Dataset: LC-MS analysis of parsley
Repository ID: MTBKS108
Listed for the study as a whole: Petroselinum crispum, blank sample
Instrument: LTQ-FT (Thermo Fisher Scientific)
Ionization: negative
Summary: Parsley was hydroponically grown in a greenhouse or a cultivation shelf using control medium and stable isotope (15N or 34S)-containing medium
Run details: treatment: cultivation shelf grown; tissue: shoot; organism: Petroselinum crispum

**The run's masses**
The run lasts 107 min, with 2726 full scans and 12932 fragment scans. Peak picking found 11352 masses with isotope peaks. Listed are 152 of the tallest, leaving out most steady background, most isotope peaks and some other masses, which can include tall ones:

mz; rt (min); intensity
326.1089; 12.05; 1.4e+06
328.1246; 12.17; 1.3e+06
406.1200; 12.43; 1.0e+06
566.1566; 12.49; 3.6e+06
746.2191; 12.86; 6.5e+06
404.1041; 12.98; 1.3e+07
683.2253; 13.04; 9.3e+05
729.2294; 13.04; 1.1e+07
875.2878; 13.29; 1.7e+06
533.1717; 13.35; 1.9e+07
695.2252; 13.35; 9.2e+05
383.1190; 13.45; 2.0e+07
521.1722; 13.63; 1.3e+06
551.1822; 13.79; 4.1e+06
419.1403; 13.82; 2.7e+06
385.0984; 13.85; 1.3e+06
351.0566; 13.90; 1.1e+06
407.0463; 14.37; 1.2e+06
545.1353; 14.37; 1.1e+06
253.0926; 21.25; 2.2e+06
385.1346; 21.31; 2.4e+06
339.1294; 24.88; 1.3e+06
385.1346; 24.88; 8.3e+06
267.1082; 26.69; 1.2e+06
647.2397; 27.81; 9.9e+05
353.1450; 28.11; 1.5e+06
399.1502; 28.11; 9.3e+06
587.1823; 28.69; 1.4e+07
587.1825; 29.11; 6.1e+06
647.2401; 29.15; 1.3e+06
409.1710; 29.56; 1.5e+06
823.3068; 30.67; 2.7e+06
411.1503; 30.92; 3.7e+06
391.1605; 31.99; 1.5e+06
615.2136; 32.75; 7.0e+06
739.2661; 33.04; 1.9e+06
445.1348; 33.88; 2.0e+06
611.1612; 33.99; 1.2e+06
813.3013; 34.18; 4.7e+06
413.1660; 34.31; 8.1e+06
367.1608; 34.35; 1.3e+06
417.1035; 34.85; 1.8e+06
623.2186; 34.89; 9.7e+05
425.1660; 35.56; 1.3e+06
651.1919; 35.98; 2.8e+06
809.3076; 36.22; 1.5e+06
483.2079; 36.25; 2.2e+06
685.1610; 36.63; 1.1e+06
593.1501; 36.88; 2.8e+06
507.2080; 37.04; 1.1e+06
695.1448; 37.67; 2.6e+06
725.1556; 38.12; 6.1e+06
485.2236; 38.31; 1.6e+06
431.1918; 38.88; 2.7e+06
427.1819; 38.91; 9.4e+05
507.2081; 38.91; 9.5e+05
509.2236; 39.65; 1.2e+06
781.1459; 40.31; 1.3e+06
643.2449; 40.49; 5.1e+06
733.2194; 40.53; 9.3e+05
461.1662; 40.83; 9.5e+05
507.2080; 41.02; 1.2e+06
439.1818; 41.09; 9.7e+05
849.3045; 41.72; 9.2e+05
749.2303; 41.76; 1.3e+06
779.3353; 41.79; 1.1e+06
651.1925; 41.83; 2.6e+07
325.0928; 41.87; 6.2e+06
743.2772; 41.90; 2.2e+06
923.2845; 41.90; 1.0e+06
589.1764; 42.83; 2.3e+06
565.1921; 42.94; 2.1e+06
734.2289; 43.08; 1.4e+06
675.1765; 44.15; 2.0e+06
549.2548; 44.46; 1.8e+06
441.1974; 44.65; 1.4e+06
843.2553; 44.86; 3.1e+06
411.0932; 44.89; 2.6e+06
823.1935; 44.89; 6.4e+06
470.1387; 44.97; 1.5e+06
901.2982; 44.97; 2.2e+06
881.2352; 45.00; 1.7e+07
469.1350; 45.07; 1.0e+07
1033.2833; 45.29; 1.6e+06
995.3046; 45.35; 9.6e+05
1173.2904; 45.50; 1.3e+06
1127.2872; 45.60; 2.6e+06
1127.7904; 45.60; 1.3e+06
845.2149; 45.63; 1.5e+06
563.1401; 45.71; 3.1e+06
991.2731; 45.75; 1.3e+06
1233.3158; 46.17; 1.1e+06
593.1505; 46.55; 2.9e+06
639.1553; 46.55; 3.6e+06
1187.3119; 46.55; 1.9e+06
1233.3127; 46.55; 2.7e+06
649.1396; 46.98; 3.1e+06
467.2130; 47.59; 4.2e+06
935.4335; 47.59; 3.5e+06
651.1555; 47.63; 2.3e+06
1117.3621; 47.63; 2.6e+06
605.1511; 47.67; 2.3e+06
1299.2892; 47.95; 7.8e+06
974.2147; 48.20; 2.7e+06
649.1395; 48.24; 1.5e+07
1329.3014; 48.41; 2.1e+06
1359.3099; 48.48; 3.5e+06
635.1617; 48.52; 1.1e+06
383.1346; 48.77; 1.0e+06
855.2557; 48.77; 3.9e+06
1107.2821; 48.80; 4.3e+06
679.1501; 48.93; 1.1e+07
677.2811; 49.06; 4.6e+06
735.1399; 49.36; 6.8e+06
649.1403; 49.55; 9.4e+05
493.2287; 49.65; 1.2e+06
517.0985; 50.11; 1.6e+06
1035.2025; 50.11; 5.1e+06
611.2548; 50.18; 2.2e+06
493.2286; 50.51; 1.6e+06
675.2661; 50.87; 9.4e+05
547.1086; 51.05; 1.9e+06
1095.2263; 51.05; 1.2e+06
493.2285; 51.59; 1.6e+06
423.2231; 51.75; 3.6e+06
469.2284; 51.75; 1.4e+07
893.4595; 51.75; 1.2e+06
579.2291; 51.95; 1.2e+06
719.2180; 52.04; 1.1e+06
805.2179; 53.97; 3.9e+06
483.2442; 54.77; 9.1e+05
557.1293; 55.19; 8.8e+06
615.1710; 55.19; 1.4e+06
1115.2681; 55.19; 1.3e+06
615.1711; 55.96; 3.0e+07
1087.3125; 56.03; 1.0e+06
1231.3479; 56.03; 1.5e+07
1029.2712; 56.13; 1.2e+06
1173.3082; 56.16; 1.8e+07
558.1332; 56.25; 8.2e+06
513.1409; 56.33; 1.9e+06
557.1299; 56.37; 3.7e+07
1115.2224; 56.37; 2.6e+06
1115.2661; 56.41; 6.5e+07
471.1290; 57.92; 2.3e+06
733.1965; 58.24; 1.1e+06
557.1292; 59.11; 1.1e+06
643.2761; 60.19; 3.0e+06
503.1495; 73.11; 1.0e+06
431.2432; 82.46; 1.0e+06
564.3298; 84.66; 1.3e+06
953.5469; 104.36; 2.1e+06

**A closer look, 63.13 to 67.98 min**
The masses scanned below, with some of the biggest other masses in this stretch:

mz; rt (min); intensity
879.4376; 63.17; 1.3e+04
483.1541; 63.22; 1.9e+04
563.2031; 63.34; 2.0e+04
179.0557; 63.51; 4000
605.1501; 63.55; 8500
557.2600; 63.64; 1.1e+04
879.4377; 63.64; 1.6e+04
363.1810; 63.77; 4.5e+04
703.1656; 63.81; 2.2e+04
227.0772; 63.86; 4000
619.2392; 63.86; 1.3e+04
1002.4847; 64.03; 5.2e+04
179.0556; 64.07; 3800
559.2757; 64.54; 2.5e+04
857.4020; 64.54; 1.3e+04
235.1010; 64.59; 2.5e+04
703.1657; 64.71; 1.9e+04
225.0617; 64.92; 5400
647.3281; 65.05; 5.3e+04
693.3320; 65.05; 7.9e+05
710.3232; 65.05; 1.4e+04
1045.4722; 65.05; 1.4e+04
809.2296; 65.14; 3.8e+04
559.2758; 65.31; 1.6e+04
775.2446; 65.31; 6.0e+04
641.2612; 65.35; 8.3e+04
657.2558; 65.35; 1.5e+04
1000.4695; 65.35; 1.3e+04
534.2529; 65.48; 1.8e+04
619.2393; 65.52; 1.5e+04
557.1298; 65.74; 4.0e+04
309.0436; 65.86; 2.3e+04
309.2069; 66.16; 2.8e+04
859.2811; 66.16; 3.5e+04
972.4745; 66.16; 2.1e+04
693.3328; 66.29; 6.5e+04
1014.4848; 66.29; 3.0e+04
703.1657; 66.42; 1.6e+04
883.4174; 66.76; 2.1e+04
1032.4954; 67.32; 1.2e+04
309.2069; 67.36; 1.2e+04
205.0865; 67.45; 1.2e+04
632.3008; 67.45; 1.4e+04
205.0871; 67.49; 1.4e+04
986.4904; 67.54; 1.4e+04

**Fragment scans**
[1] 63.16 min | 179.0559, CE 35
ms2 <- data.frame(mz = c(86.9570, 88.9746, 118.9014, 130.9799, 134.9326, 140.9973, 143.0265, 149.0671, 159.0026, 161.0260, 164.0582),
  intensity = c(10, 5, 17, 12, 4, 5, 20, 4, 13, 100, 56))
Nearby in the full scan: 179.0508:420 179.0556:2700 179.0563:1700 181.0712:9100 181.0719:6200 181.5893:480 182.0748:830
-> Best ion formula, uncertain: C6H11O6-. Much of the strong signal is not assigned to this ion.

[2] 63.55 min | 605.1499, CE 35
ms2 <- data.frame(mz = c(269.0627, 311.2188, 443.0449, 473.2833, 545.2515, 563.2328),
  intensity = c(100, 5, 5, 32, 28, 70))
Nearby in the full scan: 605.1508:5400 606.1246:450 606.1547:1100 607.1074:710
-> Best ion formula, uncertain: C28H29O15-. A better scan would help confirm this. Much of the strong signal is not assigned to this ion.

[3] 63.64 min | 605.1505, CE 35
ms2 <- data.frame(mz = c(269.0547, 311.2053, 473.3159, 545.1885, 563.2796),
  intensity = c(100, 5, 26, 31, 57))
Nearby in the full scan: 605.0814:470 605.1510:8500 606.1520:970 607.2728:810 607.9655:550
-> Ion formula C28H29O15-; adduct and structure open. A better scan would help confirm this. Much of the strong signal is not assigned to this ion.

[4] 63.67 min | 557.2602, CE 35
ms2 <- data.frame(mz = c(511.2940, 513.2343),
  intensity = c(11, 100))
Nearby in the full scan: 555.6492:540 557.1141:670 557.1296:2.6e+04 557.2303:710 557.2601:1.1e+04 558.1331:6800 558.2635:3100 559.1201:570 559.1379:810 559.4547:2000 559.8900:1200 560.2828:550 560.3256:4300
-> Tentative formulas, best first: C27H41O12- 0.81. The spectrum may be mixed.

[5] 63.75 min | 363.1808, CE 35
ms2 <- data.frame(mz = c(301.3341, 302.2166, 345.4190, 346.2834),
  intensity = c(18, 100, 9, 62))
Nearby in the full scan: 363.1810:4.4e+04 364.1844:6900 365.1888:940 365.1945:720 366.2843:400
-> Best ion formula, uncertain: C20H27O6-. A better scan would help confirm this. Much of the strong signal is not assigned to this ion.

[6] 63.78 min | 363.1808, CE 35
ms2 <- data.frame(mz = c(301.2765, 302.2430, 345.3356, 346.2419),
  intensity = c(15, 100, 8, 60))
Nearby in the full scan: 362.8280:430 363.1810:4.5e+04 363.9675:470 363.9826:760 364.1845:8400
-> Best ion formula, uncertain: C20H27O6-. A better scan would help confirm this. Much of the strong signal is not assigned to this ion.

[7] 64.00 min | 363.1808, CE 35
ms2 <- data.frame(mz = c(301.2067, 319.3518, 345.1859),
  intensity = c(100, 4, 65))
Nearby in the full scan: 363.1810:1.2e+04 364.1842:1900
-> Best ion formula, uncertain: C20H27O6-. A better scan would help confirm this. Much of the strong signal is not assigned to this ion.

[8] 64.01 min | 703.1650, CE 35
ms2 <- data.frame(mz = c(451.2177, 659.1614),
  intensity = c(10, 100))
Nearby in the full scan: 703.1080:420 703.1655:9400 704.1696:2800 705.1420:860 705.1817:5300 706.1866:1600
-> Best formula C28H33FN2O18 as [M-H]-; not identified further.

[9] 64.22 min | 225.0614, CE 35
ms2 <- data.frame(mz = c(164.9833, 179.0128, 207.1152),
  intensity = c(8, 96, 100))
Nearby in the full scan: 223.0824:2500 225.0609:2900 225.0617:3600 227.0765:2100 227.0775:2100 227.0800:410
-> Best ion formula, uncertain: C7H13O8-. A better scan would help confirm this. Much of the strong signal is not assigned to this ion.

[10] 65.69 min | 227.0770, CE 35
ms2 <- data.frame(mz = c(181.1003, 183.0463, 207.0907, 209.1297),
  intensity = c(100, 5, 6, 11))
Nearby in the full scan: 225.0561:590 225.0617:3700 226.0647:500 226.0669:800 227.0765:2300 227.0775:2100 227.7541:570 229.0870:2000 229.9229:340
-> Best ion formula, uncertain: C7H15O8-. A better scan would help confirm this. Much of the strong signal is not assigned to this ion. The spectrum may be mixed.

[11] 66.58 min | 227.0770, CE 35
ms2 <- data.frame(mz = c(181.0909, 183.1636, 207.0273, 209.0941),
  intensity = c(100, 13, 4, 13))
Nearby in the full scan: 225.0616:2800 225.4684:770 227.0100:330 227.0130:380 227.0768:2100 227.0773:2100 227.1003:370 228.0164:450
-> Ion formula C7H15O8-; adduct and structure open. Another ion of the same compound would help confirm this. Much of the strong signal is not assigned to this ion. The spectrum may be mixed.

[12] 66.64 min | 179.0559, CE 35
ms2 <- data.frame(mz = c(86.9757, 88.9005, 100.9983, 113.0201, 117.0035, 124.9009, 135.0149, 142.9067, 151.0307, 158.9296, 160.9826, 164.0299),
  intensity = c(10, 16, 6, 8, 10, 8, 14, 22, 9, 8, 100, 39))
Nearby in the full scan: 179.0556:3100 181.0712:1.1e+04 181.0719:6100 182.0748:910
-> Best ion formula, uncertain: C6H11O6-. Much of the strong signal is not assigned to this ion.

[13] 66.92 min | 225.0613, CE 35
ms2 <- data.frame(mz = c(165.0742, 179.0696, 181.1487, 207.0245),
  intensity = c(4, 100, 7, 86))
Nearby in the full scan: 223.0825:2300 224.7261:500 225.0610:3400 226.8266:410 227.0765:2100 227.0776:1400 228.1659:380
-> Best ion formula, uncertain: C7H13O8-. A better scan would help confirm this. Much of the strong signal is not assigned to this ion.

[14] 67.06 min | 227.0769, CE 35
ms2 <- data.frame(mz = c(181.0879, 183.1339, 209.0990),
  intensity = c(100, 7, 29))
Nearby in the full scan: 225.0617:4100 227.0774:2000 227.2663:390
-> Best ion formula, uncertain: C7H15O8-. Another ion of the same compound would help confirm this. Much of the strong signal is not assigned to this ion.

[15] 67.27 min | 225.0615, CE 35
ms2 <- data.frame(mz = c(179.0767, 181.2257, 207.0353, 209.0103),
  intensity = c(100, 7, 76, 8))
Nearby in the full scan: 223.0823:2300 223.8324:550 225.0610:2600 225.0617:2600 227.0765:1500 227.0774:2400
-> Best ion formula, uncertain: C7H13O8-. A better scan would help confirm this. Much of the strong signal is not assigned to this ion.

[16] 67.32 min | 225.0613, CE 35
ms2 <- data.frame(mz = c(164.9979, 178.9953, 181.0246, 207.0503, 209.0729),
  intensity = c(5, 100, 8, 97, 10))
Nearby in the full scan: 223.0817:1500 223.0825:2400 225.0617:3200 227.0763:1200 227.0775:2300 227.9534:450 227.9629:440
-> Best ion formula, uncertain: C7H13O8-. Much of the strong signal is not assigned to this ion.

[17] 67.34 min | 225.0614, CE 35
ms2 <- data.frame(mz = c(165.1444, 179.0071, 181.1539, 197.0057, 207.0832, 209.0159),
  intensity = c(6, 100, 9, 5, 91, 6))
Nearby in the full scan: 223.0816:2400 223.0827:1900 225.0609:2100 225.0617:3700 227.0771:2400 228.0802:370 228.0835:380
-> Best ion formula, uncertain: C7H13O8-. A better scan would help confirm this. Much of the strong signal is not assigned to this ion.

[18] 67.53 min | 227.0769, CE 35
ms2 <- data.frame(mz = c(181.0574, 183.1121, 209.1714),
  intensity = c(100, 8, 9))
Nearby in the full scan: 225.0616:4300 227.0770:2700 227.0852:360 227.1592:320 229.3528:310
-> Ion formula C7H15O8-; adduct and structure open. Another ion of the same compound would help confirm this. Much of the strong signal is not assigned to this ion.

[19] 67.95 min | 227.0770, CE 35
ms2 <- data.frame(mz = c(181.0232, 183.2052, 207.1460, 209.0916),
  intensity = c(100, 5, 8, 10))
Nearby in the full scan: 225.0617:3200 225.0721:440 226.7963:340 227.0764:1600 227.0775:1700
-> Ion formula C7H15O8-; adduct and structure open. Another ion of the same compound would help confirm this. Much of the strong signal is not assigned to this ion. The spectrum may be mixed.

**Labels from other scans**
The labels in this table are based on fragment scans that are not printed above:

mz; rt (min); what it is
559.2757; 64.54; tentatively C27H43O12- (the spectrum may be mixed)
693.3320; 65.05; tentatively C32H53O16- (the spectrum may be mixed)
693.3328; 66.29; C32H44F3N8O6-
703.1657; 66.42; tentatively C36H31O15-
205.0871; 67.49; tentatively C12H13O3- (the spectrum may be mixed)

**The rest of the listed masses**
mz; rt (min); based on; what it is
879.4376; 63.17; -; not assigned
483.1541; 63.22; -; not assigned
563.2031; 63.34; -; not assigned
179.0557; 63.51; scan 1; tentatively C6H11O6- (the spectrum may be mixed)
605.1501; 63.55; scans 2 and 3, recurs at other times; tentatively C28H29O15- (the spectrum may be mixed) (perhaps background, or a peak's tail)
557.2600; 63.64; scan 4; not assigned
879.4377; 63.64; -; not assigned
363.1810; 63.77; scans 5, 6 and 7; tentatively C20H27O6- (the spectrum may be mixed)
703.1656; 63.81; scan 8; probably C28H33FN2O18 [M-H]-
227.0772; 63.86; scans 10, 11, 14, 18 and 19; tentatively C7H15O8- (the spectrum may be mixed)
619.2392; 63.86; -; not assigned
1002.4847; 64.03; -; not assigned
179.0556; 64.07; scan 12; tentatively C6H11O6- (the spectrum may be mixed)
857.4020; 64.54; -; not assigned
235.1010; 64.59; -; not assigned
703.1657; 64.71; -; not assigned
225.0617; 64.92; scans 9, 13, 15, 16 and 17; tentatively C7H13O8- (the spectrum may be mixed)
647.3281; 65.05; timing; probably [M-H]- of the molecule that gives 693.3320 (tentatively C31H52O14)
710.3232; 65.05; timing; probably [M+NO3]- of the molecule that gives 693.3320 (tentatively C31H52O14)
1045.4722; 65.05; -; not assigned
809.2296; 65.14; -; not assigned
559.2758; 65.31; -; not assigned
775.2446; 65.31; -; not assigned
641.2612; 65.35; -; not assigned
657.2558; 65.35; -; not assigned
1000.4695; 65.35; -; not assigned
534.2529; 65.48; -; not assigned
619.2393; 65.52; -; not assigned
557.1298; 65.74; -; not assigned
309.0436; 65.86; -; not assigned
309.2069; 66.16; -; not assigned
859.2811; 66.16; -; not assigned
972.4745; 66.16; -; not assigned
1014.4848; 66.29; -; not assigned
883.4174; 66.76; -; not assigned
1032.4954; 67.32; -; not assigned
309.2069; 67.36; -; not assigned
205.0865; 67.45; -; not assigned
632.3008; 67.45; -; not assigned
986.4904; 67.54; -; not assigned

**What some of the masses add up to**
- At 65.05 min, 3 masses probably come from one molecule, C31H52O14: 693.3320 [M+HCOO]-, 647.3281 [M-H]- and 710.3232 [M+NO3]-.